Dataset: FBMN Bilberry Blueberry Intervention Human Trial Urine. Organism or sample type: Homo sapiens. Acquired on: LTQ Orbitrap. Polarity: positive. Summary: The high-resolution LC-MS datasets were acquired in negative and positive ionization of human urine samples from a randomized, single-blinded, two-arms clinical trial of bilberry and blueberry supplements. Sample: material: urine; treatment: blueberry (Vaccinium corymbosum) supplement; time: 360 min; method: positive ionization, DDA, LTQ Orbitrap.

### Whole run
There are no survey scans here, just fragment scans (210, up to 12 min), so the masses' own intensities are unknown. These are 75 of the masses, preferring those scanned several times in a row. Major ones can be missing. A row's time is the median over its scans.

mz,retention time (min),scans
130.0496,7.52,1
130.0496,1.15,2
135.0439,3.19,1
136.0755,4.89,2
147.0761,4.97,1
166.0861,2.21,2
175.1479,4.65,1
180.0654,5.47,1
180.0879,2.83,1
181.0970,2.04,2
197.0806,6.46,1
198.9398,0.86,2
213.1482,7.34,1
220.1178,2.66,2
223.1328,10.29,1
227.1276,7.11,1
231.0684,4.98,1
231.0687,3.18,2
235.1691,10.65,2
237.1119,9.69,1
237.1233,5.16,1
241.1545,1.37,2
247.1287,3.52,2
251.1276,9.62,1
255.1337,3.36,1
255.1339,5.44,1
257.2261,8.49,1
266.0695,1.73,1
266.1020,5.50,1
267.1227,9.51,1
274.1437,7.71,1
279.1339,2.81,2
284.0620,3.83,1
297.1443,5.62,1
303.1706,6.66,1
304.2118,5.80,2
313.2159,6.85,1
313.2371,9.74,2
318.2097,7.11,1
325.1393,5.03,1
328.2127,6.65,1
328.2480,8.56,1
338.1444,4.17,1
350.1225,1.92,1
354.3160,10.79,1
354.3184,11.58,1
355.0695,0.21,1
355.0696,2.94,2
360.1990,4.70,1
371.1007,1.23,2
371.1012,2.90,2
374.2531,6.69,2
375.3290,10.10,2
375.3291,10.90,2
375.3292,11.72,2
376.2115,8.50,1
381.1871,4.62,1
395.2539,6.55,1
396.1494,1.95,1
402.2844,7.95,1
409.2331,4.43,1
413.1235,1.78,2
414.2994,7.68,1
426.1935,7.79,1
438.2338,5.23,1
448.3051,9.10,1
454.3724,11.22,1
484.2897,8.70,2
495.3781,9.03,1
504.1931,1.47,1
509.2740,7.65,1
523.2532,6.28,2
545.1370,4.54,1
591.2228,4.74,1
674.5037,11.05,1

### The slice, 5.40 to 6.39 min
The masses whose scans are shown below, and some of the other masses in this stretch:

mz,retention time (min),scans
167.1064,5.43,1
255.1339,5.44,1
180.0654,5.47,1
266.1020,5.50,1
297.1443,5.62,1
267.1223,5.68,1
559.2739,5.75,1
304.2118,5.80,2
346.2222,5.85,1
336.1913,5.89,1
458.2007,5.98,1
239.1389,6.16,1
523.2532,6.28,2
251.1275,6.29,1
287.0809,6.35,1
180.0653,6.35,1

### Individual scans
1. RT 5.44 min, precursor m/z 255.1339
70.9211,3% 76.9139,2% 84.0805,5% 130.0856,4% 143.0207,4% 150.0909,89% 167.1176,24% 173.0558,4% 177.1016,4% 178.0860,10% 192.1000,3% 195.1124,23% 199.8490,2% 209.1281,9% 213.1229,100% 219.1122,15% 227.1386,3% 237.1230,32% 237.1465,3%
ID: C12H19N2O4+; most likely C12H18N2O4 as [M+H]+. No structure assigned. Likely class: Carboxylic acids and derivatives.
Annotated peaks: 84.0805 C5H10N+ | 150.0909 C9H12NO+ | 167.1176 C9H15N2O+ (C3H4O3 lost) | 173.0558 C6H9N2O4+ (C6H10 lost) | 178.0860 C10H12NO2+ (C2H7NO2 lost) | 195.1124 C10H15N2O2+ (C2H4O2 lost) | 209.1281 C11H17N2O2+ (CH2O2 lost) | 213.1229 C10H17N2O3+ (C2H2O lost) | 219.1122 C12H15N2O2+ (2 H2O lost) | 237.1230 C12H17N2O3+ (H2O lost)
Chance of each structure for C12H18N2O4 [M+H]+: 0.10 2-acetamido-6-(5-oxo-2H-pyrrol-1-yl)hexanoic acid, CC(=O)NC(CCCCN1CC=CC1=O)C(=O)O | 0.06 CC#CC(=O)NCCCCC(NC(C)=O)C(=O)O (in silico) | 0.84 none of these

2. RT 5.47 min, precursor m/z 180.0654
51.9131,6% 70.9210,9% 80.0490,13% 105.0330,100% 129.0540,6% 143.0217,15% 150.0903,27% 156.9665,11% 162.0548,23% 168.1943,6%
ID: Likely Hippuric acid, O=C(O)CNC(=O)c1ccccc1 (C9H9NO3, [M+H]+). Likely class: Benzene and substituted derivatives.
Annotated peaks: 80.0490 C5H6N+ | 105.0330 C7H5O+ benzoyl | 162.0548 C9H8NO2+ (H2O lost)
Chance of each structure for C9H9NO3 [M+H]+: 0.86 Hippuric acid, O=C(O)CNC(=O)c1ccccc1 | 0.14 none of these

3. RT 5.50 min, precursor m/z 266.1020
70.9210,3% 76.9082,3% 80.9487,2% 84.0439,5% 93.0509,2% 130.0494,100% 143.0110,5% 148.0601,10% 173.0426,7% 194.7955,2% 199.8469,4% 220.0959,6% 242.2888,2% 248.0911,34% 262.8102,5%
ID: [M+H]+ of C13H15NO5; best candidate, uncertain: N-Phenylacetylglutamic acid, O=C(O)CCC(NC(=O)Cc1ccccc1)C(=O)O. Likely class: Carboxylic acids and derivatives.
Annotated peaks: 84.0439 C4H6NO+ | 130.0494 C5H8NO3+ | 148.0601 C5H10NO4+ | 220.0959 C12H14NO3+ (CH2O2 lost) | 248.0911 C13H14NO4+ (H2O lost)
Chance of each structure for C13H15NO5 [M+H]+: 0.51 N-Phenylacetylglutamic acid, O=C(O)CCC(NC(=O)Cc1ccccc1)C(=O)O | 0.49 none of these

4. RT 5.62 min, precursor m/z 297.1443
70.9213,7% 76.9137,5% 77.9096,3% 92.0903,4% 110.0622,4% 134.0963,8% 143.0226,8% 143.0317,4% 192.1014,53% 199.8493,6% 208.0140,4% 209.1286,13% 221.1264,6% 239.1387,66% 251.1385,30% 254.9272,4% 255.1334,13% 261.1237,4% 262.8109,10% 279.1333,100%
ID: C14H21N2O5+; most likely C14H20N2O5 as [M+H]+. No structure assigned. Likely class: Carboxylic acids and derivatives.
Annotated peaks: 134.0963 C9H12N+ | 192.1014 C11H14NO2+ | 209.1286 C11H17N2O2+ (C3H4O3 lost) | 239.1387 C12H19N2O3+ (C2H2O2 lost) | 251.1385 C13H19N2O3+ (CH2O2 lost) | 255.1334 C12H19N2O4+ (C2H2O lost) | 261.1237 C14H17N2O3+ (2 H2O lost) | 279.1333 C14H19N2O4+ (H2O lost)

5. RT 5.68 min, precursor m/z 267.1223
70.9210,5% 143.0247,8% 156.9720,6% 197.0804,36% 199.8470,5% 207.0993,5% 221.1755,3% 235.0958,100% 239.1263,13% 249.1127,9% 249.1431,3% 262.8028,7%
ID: Composition C14H19O5+; not identified further.
Annotated peaks: 197.0804 C10H13O4+ (C4H6O lost) | 235.0958 C13H15O4+ (CH4O lost) | 239.1263 C13H19O4+ (CO lost)
Chance of each structure for C14H18O5 [M+H]+: 0.24 COC1=C(OC)C(=O)C(CCC(C)C=O)=C(C)C1=O | 0.76 none of these

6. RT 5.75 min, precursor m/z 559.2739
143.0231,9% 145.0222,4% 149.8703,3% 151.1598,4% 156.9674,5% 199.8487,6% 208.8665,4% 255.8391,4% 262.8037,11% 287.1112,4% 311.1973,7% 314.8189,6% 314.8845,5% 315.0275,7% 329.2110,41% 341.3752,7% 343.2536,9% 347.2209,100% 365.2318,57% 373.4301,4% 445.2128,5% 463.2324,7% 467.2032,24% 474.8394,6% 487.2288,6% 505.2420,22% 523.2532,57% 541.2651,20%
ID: Composition C27H43O12+; not identified further. Likely class: Steroids and steroid derivatives.
Annotated peaks: 329.2110 C21H29O3+ | 347.2209 C21H31O4+ | 365.2318 C21H33O5+ | 463.2324 C25H35O8+ | 505.2420 C27H37O9+ (3 H2O lost) | 523.2532 C27H39O10+ (2 H2O lost)

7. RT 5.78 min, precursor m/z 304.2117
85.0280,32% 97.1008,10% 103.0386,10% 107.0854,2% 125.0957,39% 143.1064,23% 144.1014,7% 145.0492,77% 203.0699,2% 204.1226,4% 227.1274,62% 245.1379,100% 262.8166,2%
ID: Composition C15H30NO5+; not identified further.
Annotated peaks: 85.0280 C4H5O2+ | 97.1008 C7H13+ | 103.0386 C4H7O3+ | 125.0957 C8H13O+ | 143.1064 C8H15O2+ | 144.1014 C7H14NO2+ | 145.0492 C6H9O4+ | 227.1274 C12H19O4+ | 245.1379 C12H21O5+ (C3H9N lost)

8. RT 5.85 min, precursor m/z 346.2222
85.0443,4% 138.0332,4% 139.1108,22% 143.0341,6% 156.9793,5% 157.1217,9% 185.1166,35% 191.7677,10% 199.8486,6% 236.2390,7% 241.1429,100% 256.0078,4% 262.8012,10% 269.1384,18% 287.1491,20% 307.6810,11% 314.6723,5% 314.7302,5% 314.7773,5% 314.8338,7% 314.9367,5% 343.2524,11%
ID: C17H32NO6+; most likely C17H28O6 as [M+NH4]+. No structure assigned.
Annotated peaks: 139.1108 C9H15O+ | 157.1217 C9H17O2+ | 185.1166 C10H17O3+ | 241.1429 C13H21O4+ | 269.1384 C14H21O5+ | 287.1491 C14H23O6+ (C3H9N lost)

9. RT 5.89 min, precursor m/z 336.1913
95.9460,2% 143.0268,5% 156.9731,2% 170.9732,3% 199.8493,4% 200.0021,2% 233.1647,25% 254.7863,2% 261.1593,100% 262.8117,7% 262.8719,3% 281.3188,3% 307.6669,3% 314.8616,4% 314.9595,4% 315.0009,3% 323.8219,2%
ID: Tentative composition C17H26N3O4+.
Annotated peaks: 233.1647 C14H21N2O+ | 261.1593 C15H21N2O2+ (C2H5NO2 lost)

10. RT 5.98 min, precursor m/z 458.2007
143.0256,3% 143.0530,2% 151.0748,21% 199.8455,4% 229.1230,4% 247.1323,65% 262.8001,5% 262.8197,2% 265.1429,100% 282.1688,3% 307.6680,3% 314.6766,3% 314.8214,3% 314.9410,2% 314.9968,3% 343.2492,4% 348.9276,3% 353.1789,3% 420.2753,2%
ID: C21H32NO10+; most likely C21H28O10 as [M+NH4]+. No structure assigned. This scan alone may not settle the call.
Annotated peaks: 151.0748 C9H11O2+ | 247.1323 C15H19O3+ | 265.1429 C15H21O4+

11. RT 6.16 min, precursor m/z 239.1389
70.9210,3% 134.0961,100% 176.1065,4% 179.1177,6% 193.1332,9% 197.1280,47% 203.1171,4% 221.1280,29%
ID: C12H19N2O3+; most likely C12H18N2O3 as [M+H]+. No structure assigned. Likely class: Carboxylic acids and derivatives.
Annotated peaks: 134.0961 C9H12N+ | 179.1177 C10H15N2O+ (C2H4O2 lost) | 193.1332 C11H17N2O+ (CH2O2 lost) | 197.1280 C10H17N2O2+ (C2H2O lost) | 221.1280 C12H17N2O2+ (H2O lost)
Chance of each structure for C12H18N2O3 [M+H]+: 0.18 CC(=O)NC(CCCCn1cccc1)C(=O)O (in silico) | 0.82 none of these

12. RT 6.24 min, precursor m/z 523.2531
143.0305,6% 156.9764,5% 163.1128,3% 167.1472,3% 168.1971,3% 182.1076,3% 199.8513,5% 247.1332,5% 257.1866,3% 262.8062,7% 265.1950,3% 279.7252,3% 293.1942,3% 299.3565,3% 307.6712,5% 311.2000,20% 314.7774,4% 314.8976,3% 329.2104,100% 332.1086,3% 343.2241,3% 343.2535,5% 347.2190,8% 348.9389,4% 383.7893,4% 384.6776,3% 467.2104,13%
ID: Tentative composition C27H39O10+. This scan alone may not settle the call.
Annotated peaks: 247.1332 C15H19O3+ | 311.2000 C21H27O2+ | 329.2104 C21H29O3+

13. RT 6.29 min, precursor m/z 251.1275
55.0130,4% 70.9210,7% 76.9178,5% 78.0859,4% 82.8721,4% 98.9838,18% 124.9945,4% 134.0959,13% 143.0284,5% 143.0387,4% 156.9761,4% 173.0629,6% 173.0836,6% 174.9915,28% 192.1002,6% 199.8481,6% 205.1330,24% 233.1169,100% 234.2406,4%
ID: Tentative composition C14H19O4+.
Annotated peaks: 233.1169 C14H17O3+ (H2O lost)

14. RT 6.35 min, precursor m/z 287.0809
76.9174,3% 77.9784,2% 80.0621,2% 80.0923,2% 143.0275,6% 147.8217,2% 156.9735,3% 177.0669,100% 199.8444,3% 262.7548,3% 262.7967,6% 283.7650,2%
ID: Tentative composition C9H21O6P2+. This scan alone may not settle the call.
Annotated peaks: 177.0669 C7H14O3P+
Chance of each structure for C9H20O6P2 [M+H]+: 0.37 CCC1(COP(C)(=O)OC)COP(C)(=O)OC1 | 0.63 none of these

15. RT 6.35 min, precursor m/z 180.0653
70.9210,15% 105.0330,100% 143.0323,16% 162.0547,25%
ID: C9H9NO3, seen as [M+H]+; assigned to Hippuric acid, O=C(O)CNC(=O)c1ccccc1. Likely class: Benzene and substituted derivatives.
Annotated peaks: 105.0330 C7H5O+ benzoyl | 162.0547 C9H8NO2+ (H2O lost)
Chance of each structure for C9H9NO3 [M+H]+: 0.91 Hippuric acid, O=C(O)CNC(=O)c1ccccc1 | 0.09 none of these

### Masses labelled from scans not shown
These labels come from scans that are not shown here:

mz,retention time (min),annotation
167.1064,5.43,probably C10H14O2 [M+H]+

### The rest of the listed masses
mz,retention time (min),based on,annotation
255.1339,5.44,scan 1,probably C12H18N2O4 [M+H]+
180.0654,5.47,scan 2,"likely Hippuric acid, C9H9NO3 [M+H]+"
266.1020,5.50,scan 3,"tentatively N-Phenylacetylglutamic acid, C13H15NO5 [M+H]+"
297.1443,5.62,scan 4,probably C14H20N2O5 [M+H]+
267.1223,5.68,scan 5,C14H19O5+
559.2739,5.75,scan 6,C27H43O12+
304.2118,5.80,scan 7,C15H30NO5+
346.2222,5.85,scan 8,probably C17H28O6 [M+NH4]+
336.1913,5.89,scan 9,tentatively C17H26N3O4+
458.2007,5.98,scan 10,probably C21H28O10 [M+NH4]+
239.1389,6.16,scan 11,probably C12H18N2O3 [M+H]+
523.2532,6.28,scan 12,tentatively C27H39O10+
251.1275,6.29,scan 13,tentatively C14H19O4+
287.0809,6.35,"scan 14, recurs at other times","tentatively C9H21O6P2+ (perhaps background, or a peak's tail)"
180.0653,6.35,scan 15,"Hippuric acid, C9H9NO3 [M+H]+"